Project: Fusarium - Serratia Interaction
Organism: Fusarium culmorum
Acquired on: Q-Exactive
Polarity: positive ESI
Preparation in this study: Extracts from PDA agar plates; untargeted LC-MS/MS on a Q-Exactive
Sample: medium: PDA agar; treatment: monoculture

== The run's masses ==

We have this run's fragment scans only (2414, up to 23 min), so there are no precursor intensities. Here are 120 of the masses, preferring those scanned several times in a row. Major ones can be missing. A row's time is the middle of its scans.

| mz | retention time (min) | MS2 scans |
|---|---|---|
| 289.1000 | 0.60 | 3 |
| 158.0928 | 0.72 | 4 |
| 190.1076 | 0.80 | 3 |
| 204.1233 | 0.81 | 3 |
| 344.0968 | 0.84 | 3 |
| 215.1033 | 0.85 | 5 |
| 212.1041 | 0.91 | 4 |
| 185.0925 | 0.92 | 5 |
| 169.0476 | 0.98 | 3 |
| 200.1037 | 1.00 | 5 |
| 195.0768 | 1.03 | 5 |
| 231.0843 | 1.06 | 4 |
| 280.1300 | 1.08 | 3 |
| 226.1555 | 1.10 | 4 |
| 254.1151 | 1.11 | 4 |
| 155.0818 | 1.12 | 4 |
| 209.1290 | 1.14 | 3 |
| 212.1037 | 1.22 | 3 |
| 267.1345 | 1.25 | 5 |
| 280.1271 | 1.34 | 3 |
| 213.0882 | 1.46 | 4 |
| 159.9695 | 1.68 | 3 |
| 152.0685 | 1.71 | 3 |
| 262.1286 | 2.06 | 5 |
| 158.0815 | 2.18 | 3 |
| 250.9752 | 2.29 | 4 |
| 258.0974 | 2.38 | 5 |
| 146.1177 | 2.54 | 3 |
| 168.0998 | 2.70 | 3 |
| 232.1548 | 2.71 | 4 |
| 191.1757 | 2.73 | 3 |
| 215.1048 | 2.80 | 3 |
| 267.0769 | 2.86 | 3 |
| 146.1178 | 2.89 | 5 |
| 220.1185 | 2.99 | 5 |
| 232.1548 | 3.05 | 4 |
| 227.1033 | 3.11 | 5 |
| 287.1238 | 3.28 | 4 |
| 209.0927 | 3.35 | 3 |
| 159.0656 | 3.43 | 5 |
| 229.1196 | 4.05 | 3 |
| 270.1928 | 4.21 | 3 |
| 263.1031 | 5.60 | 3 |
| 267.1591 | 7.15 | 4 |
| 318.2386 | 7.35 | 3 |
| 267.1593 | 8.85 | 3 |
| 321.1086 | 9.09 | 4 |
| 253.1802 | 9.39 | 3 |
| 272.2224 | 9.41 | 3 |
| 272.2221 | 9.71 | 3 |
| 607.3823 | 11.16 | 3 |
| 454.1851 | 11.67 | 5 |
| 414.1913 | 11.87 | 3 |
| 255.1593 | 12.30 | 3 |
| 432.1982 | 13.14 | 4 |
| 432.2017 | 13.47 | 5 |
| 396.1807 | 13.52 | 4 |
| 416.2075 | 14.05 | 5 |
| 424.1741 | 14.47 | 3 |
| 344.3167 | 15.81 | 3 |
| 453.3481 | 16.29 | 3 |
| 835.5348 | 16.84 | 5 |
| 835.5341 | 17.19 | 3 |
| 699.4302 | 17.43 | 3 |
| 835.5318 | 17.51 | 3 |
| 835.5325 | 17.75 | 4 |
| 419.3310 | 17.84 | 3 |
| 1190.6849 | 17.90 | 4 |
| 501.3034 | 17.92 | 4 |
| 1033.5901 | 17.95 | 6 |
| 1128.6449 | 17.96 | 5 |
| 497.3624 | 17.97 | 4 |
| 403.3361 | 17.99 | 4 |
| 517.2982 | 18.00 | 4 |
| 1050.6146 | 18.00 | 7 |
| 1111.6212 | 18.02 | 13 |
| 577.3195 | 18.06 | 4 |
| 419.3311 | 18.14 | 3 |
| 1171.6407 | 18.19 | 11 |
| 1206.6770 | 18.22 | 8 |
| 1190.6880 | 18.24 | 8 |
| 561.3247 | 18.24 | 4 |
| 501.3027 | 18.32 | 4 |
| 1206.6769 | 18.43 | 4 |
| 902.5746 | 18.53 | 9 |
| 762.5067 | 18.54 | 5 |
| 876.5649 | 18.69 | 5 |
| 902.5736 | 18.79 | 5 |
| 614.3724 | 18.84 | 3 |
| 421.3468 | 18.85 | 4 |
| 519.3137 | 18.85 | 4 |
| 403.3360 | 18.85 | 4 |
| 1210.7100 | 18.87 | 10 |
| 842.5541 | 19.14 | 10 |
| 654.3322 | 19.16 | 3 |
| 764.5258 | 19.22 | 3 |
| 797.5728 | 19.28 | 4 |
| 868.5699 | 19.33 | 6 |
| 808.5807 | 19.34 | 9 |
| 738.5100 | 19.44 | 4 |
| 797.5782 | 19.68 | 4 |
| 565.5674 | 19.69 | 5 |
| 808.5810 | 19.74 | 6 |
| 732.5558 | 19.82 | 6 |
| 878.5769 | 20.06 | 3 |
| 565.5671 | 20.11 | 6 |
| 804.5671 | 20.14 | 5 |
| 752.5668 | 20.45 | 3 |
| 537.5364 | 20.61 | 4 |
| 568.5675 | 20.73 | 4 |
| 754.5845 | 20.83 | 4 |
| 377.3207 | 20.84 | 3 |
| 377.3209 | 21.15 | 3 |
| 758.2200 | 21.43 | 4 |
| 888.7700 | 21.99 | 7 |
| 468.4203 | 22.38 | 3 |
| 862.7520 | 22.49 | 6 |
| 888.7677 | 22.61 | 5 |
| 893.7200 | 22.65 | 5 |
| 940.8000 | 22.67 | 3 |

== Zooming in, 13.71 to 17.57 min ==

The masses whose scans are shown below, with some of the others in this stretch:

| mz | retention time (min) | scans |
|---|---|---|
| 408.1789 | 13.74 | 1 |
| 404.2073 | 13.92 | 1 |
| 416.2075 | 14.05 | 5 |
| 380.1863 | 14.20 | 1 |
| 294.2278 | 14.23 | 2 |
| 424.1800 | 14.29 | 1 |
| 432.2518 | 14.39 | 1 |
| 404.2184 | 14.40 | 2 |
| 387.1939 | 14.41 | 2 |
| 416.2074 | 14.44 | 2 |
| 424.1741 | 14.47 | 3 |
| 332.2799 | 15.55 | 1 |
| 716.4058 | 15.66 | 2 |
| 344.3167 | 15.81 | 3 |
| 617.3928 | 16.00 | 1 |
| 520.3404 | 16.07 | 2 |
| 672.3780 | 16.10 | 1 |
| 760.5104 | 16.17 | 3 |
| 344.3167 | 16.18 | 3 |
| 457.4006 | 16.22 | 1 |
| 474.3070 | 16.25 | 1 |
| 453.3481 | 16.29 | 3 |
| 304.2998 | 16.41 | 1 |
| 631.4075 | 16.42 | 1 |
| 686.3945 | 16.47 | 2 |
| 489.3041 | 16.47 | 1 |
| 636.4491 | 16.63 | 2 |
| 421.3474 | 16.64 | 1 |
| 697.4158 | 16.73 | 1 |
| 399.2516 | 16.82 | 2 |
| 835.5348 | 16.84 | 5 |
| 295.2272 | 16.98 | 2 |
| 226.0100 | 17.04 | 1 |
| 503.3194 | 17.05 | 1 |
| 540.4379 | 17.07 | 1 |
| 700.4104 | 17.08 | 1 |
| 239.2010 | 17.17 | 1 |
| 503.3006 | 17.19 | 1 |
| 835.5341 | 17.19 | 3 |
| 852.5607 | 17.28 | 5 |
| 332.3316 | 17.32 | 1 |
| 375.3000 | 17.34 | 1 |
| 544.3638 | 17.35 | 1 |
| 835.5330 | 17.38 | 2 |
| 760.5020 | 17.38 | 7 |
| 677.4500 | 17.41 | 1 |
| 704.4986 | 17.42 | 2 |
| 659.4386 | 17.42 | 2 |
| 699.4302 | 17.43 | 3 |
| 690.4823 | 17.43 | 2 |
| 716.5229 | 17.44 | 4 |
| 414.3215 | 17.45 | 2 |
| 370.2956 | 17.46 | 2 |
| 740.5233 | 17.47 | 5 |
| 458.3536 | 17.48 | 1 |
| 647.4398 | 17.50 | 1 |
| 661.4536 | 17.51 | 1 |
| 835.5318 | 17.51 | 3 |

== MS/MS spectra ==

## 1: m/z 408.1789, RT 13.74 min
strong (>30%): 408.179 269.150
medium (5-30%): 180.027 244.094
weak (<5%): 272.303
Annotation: Best ion formula, uncertain: C22H27NNaO5+. (p = 0.62).
Peaks:
- 180.027 = C6H7NNaO4+
- 244.094 = C12H15NNaO3+
- 269.150 = C16H22NaO2+
- 408.179 = precursor

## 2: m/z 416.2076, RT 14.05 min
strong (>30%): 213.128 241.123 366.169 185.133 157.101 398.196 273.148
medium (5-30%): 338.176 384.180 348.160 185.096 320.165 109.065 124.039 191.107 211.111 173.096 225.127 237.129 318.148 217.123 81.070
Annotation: The ion is C23H30NO6+. (p = 1.00). Likely class: Prenol lipids.
Peaks:
- 81.070 = C6H9+
- 109.065 = C7H9O+
- 124.039 = C6H6NO2+
- 157.101 = C12H13+
- 173.096 = C12H13O+
- 185.096 = C13H13O+
- 185.133 = C14H17+
- 191.107 = C12H15O2+
- 211.111 = C15H15O+
- 213.128 = C15H17O+
- 217.123 = C14H17O2+
- 225.127 = C16H17O+
- 237.129 = C17H17O+
- 241.123 = C16H17O2+
- 273.148 = C17H21O3+
- 318.148 = C21H20NO2+
- 320.165 = C21H22NO2+
- 338.176 = C21H24NO3+ (loss of C2H6O3)
- 348.160 = C22H22NO3+
- 366.169 = C22H24NO4+
- 384.180 = C22H26NO5+ (loss of CH4O)
- 398.196 = C23H28NO5+ (loss of H2O)

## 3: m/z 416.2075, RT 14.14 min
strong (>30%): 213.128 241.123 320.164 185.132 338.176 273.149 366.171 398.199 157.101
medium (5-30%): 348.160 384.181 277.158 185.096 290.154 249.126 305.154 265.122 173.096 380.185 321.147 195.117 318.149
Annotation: The ion is C23H30NO6+. (p = 1.00). Likely class: Prenol lipids.
Peaks:
- 157.101 = C12H13+
- 173.096 = C12H13O+
- 185.096 = C13H13O+
- 185.132 = C14H17+
- 195.117 = C15H15+
- 213.128 = C15H17O+
- 241.123 = C16H17O2+
- 249.126 = C18H17O+
- 265.122 = C18H17O2+
- 273.149 = C17H21O3+
- 277.158 = C20H21O+
- 290.154 = C20H20NO+
- 305.154 = C21H21O2+
- 318.149 = C21H20NO2+
- 320.164 = C21H22NO2+
- 321.147 = C21H21O3+
- 338.176 = C21H24NO3+ (loss of C2H6O3)
- 348.160 = C22H22NO3+
- 366.171 = C22H24NO4+
- 380.185 = C23H26NO4+ (loss of 2 H2O)
- 384.181 = C22H26NO5+ (loss of CH4O)

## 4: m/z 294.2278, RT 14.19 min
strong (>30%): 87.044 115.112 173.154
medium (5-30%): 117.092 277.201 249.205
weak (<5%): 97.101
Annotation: The ion is C14H32NO5+. (p = 0.99).
Peaks:
- 87.044 = C4H7O2+
- 97.101 = C7H13+
- 115.112 = C7H15O+
- 117.092 = C6H13O2+
- 173.154 = C10H21O2+
- 277.201 = C14H29O5+ (loss of NH3)

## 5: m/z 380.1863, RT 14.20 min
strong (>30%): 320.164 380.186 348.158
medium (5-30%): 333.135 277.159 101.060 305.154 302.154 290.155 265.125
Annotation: Likely formula C23H25NO4 ([M+H]+, ion C23H26NO4+). (p = 0.80).
Peaks:
- 101.060 = C5H9O2+
- 277.159 = C20H21O+
- 290.155 = C20H20NO+ (loss of C3H6O3)
- 302.154 = C21H20NO+ (loss of C2H6O3)
- 305.154 = C21H21O2+ (loss of C2H5NO2)
- 320.164 = C21H22NO2+ (loss of C2H4O2)
- 333.135 = C21H19NO3+•
- 380.186 = precursor

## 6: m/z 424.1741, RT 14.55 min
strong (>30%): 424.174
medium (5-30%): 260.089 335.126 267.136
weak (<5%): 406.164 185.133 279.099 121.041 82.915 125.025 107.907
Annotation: Likely formula C22H27NO6 ([M+Na]+, ion C22H27NNaO6+). (p = 0.71).
Peaks:
- 185.133 = C14H17+
- 260.089 = C12H15NNaO4+
- 267.136 = C16H20NaO2+
- 279.099 = C16H16NaO3+
- 335.126 = C19H20NaO4+ (loss of C3H7NO2)
- 406.164 = C22H25NNaO5+ (loss of H2O)
- 424.174 = precursor

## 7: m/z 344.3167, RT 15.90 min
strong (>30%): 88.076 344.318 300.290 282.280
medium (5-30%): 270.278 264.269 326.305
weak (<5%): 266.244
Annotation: Likely formula C20H41NO3 ([M+H]+, ion C20H42NO3+). (p = 0.71).
Peaks:
- 88.076 = C4H10NO+
- 264.269 = C18H34N+
- 270.278 = C17H36NO+ (loss of C3H6O2)
- 282.280 = C18H36NO+ (loss of C2H6O2)
- 300.290 = C18H38NO2+ (loss of C2H4O)
- 326.305 = C20H40NO2+ (loss of H2O)
- 344.318 = precursor

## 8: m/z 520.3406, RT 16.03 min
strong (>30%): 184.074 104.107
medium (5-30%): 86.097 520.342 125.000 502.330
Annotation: [M+H]+ of LPC 18:2, C26H50NO7P (rule-based lipid annotation).
Peaks:
- 86.097 = C5H12N+
- 104.107 = C5H14NO+
- 125.000 = C2H6O4P+
- 184.074 = C5H15NO4P+
- 502.330 = C26H49NO6P+ (loss of H2O)
- 520.342 = precursor

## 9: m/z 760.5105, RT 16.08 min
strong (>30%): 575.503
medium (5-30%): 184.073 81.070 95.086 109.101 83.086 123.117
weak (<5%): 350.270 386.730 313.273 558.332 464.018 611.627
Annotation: PS 34:2, C40H74NO10P, [M+H]+; phosphatidylserine by its class-specific fragments.
Peaks:
- 81.070 = C6H9+
- 83.086 = C6H11+
- 95.086 = C7H11+
- 109.101 = C8H13+
- 123.117 = C9H15+
- 350.270 = C21H36NO3+
- 575.503 = C37H67O4+

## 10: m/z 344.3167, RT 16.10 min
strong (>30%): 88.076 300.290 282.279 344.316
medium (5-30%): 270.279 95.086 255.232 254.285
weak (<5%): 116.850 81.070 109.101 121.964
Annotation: The ion is C20H42NO3+. (p = 0.99).
Peaks:
- 88.076 = C4H10NO+
- 95.086 = C7H11+
- 254.285 = C17H36N+ (loss of C3H6O3)
- 255.232 = C16H31O2+ (loss of C4H11NO)
- 270.279 = C17H36NO+ (loss of C3H6O2)
- 282.279 = C18H36NO+ (loss of C2H6O2)
- 300.290 = C18H38NO2+ (loss of C2H4O)
- 344.316 = precursor

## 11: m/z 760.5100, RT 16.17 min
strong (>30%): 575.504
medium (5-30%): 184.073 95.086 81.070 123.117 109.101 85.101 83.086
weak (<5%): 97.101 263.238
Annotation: phosphatidylserine; PS 34:2; C40H74NO10P; [M+H]+. Only the total of carbons and double bonds is known.
Peaks:
- 81.070 = C6H9+
- 83.086 = C6H11+
- 85.101 = C6H13+
- 95.086 = C7H11+
- 97.101 = C7H13+
- 109.101 = C8H13+
- 123.117 = C9H15+
- 575.504 = C37H67O4+

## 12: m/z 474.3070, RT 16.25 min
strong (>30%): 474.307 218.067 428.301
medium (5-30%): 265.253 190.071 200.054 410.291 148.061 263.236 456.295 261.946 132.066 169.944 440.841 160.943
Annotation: Best ion formula, uncertain: C24H44NO8+. (p = 0.77).
Peaks:
- 132.066 = C5H10NO3+
- 148.061 = C5H10NO4+
- 190.071 = C7H12NO5+
- 218.067 = C8H12NO6+
- 263.236 = C18H31O+
- 265.253 = C18H33O+
- 410.291 = C23H40NO5+ (loss of CH2O2 + H2O)
- 428.301 = C23H42NO6+ (loss of CH2O2)
- 456.295 = C24H42NO7+ (loss of H2O)
- 474.307 = precursor

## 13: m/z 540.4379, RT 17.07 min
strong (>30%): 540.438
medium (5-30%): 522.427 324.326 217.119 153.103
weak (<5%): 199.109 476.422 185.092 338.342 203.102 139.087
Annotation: Best ion formula, uncertain: C30H58N3O5+. (p = 0.70).
Peaks:
- 139.087 = C7H11N2O+
- 153.103 = C8H13N2O+
- 185.092 = C8H13N2O3+
- 199.109 = C9H15N2O3+
- 203.102 = C8H15N2O4+
- 217.119 = C9H17N2O4+
- 324.326 = C21H42NO+
- 338.342 = C22H44NO+
- 476.422 = C29H54N3O2+ (loss of CH2O2 + H2O)
- 522.427 = C30H56N3O4+ (loss of H2O)
- 540.438 = precursor

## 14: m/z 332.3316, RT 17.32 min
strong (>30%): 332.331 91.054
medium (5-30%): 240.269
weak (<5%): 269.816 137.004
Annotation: Tentatively Benzyl-dimethyl-tetradecylammonium, CCCCCCCCCCCCCC[N+](C)(C)Cc1ccccc1 or a related isomer (C23H42N, [M]+). (p = 0.63). Likely class: Benzene and substituted derivatives.
Peaks:
- 91.054 = C7H7+
- 240.269 = C16H34N+ (loss of C7H8)
- 332.331 = precursor

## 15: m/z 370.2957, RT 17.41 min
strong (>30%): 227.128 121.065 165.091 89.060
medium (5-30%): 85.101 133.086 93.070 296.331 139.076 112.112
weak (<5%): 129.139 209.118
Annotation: The ion is C21H40NO4+. (p = 1.00). Likely class: Phenol ethers.
Peaks:
- 85.101 = C6H13+
- 93.070 = C7H9+
- 121.065 = C8H9O+
- 139.076 = C8H11O2+
- 165.091 = C10H13O2+
- 227.128 = C12H19O4+

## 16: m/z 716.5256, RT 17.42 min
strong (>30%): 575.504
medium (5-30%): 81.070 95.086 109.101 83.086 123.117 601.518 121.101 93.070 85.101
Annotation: [M+H]+ of PE 34:2, C39H74NO8P (rule-based lipid annotation).
Peaks:
- 81.070 = C6H9+
- 83.086 = C6H11+
- 85.101 = C6H13+
- 93.070 = C7H9+
- 95.086 = C7H11+
- 109.101 = C8H13+
- 121.101 = C9H13+
- 123.117 = C9H15+
- 575.504 = C37H67O4+

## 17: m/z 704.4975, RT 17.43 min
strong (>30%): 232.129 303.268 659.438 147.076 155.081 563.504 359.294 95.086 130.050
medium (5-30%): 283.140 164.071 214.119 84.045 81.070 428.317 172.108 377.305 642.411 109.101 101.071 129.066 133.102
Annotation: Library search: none. No confident formula. Neutral losses: C2H7N to 659.438. Small ions: 147.076 C5H11N2O3+, 133.102 C10H13+, 130.050 C5H8NO3+, 129.066 C5H9N2O2+, 109.101 C8H13+, 101.071 C4H9N2O+, 95.086 C7H11+, 84.045 C4H6NO+, 81.070 C6H9+. Commonly read as 84.045 (glutamate or glutamine fragment), though other structures fit.

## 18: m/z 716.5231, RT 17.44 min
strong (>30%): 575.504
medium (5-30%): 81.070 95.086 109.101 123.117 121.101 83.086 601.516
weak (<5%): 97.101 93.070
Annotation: [M+H]+ of PE 34:2, C39H74NO8P (rule-based lipid annotation).
Peaks:
- 81.070 = C6H9+
- 83.086 = C6H11+
- 93.070 = C7H9+
- 95.086 = C7H11+
- 97.101 = C7H13+
- 109.101 = C8H13+
- 121.101 = C9H13+
- 123.117 = C9H15+
- 575.504 = C37H67O4+

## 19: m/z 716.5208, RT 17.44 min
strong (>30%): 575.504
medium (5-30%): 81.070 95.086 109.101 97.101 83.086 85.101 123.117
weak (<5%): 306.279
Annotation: Fragments are those of a phosphatidylethanolamine. Mass fits PE 34:2, C39H74NO8P, as [M+H]+.
Peaks:
- 81.070 = C6H9+
- 83.086 = C6H11+
- 85.101 = C6H13+
- 95.086 = C7H11+
- 97.101 = C7H13+
- 109.101 = C8H13+
- 123.117 = C9H15+
- 306.279 = C20H36NO+
- 575.504 = C37H67O4+

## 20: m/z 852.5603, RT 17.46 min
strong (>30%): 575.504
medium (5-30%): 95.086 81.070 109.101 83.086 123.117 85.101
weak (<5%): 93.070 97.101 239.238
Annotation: Fragments are those of a phosphatidylinositol. Mass fits PI 34:2, C43H79O13P, as [M+NH4]+.
Peaks:
- 81.070 = C6H9+
- 83.086 = C6H11+
- 85.101 = C6H13+
- 93.070 = C7H9+
- 95.086 = C7H11+
- 109.101 = C8H13+
- 123.117 = C9H15+
- 575.504 = C37H67O4+

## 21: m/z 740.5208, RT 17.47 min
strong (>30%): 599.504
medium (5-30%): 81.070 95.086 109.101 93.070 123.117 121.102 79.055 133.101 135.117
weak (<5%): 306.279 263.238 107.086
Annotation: [M+H]+ of PE 36:4, C41H74NO8P (rule-based lipid annotation).
Peaks:
- 79.055 = C6H7+
- 81.070 = C6H9+
- 93.070 = C7H9+
- 95.086 = C7H11+
- 109.101 = C8H13+
- 121.102 = C9H13+
- 123.117 = C9H15+
- 133.101 = C10H13+
- 135.117 = C10H15+
- 599.504 = C39H67O4+

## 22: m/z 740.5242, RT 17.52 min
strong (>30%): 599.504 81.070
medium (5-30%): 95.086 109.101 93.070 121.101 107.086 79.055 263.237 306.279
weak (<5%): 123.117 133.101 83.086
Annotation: [M+H]+ of PE 36:4, C41H74NO8P (rule-based lipid annotation).
Peaks:
- 79.055 = C6H7+
- 81.070 = C6H9+
- 83.086 = C6H11+
- 93.070 = C7H9+
- 95.086 = C7H11+
- 107.086 = C8H11+
- 109.101 = C8H13+
- 121.101 = C9H13+
- 123.117 = C9H15+
- 133.101 = C10H13+
- 263.237 = C18H31O+
- 306.279 = C20H36NO+
- 599.504 = C39H67O4+

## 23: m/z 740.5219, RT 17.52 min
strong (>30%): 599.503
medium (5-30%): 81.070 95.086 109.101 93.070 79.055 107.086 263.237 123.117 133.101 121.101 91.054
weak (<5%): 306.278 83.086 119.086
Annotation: [M+H]+ of PE 36:4, C41H74NO8P (rule-based lipid annotation).
Peaks:
- 79.055 = C6H7+
- 81.070 = C6H9+
- 83.086 = C6H11+
- 91.054 = C7H7+
- 93.070 = C7H9+
- 95.086 = C7H11+
- 107.086 = C8H11+
- 109.101 = C8H13+
- 119.086 = C9H11+
- 121.101 = C9H13+
- 123.117 = C9H15+
- 133.101 = C10H13+
- 263.237 = C18H31O+
- 306.278 = C20H36NO+
- 599.503 = C39H67O4+

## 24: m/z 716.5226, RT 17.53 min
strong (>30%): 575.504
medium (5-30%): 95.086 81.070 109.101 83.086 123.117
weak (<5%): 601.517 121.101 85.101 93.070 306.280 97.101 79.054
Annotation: Fragments are those of a phosphatidylethanolamine. Mass fits PE 34:2, C39H74NO8P, as [M+H]+. Sum composition; the individual chains are not resolved.
Peaks:
- 81.070 = C6H9+
- 83.086 = C6H11+
- 85.101 = C6H13+
- 95.086 = C7H11+
- 109.101 = C8H13+
- 121.101 = C9H13+
- 123.117 = C9H15+
- 575.504 = C37H67O4+

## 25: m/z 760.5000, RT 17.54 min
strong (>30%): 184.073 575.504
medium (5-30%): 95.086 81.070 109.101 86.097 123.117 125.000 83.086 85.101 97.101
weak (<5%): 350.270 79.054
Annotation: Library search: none. No confident formula. Small ions: 123.117 C9H15+, 109.101 C8H13+, 97.101 C7H13+, 95.086 C7H11+, 86.097 C5H12N+, 85.101 C6H13+, 83.086 C6H11+, 81.070 C6H9+.

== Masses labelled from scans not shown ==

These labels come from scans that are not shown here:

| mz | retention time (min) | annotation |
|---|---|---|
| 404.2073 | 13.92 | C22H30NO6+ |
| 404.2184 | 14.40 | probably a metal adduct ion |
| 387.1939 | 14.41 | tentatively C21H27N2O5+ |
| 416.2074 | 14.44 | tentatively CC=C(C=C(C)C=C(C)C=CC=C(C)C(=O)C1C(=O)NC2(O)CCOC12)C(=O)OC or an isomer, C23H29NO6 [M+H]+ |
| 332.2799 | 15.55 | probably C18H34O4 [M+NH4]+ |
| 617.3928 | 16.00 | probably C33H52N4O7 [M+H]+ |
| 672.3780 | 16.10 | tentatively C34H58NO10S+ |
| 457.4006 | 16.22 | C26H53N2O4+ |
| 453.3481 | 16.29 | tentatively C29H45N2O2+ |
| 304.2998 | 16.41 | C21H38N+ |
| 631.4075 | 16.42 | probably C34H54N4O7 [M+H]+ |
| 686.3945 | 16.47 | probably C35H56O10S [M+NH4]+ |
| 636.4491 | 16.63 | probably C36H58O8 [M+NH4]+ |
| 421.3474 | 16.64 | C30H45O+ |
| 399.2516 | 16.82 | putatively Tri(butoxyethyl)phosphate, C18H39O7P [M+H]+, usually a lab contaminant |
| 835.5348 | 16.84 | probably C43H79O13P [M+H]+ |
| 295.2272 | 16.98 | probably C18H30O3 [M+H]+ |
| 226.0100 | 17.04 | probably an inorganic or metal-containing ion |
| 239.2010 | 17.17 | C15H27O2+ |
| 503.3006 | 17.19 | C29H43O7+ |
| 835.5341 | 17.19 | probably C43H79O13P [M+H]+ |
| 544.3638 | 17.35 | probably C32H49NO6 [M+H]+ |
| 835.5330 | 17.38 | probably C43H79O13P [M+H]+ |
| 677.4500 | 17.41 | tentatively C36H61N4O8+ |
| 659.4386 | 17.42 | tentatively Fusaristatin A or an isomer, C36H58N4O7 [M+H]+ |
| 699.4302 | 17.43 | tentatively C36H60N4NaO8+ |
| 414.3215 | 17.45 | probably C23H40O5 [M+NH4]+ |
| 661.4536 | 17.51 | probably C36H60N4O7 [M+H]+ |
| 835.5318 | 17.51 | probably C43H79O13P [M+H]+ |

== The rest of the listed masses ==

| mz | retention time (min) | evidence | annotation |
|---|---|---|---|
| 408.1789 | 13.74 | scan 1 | tentatively C22H27NNaO5+ |
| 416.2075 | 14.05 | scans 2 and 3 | C23H30NO6+ |
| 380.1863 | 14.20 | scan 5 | probably C23H25NO4 [M+H]+ |
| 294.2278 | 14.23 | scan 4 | C14H32NO5+ |
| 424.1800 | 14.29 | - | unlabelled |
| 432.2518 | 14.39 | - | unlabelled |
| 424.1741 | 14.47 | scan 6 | probably C22H27NO6 [M+Na]+ |
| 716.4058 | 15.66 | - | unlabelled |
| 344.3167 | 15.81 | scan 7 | probably C20H41NO3 [M+H]+ |
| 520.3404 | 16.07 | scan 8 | LPC 18:2, C26H50NO7P [M+H]+ |
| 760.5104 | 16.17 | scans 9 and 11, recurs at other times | PS 34:2, C40H74NO10P [M+H]+ (perhaps background, or a peak's tail) |
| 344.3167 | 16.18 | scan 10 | C20H42NO3+ |
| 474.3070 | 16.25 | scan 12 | tentatively C24H44NO8+ |
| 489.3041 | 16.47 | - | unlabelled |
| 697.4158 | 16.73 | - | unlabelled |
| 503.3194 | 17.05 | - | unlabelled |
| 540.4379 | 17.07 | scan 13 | tentatively C30H58N3O5+ |
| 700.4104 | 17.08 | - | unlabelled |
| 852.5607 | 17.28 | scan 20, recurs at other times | PI 34:2, C43H79O13P [M+NH4]+ (perhaps background, or a peak's tail) |
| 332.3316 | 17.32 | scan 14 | tentatively Benzyl-dimethyl-tetradecylammonium or an isomer, C23H42N [M]+, usually a lab contaminant |
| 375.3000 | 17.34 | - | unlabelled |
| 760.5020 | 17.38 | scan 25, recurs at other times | unlabelled (perhaps background, or a peak's tail) |
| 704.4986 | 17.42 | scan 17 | unlabelled |
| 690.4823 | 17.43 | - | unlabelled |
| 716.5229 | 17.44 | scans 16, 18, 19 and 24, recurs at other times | PE 34:2, C39H74NO8P [M+H]+ (perhaps background, or a peak's tail) |
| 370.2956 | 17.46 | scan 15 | C21H40NO4+ |
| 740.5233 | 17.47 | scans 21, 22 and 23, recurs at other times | PE 36:4, C41H74NO8P [M+H]+ (perhaps background, or a peak's tail) |
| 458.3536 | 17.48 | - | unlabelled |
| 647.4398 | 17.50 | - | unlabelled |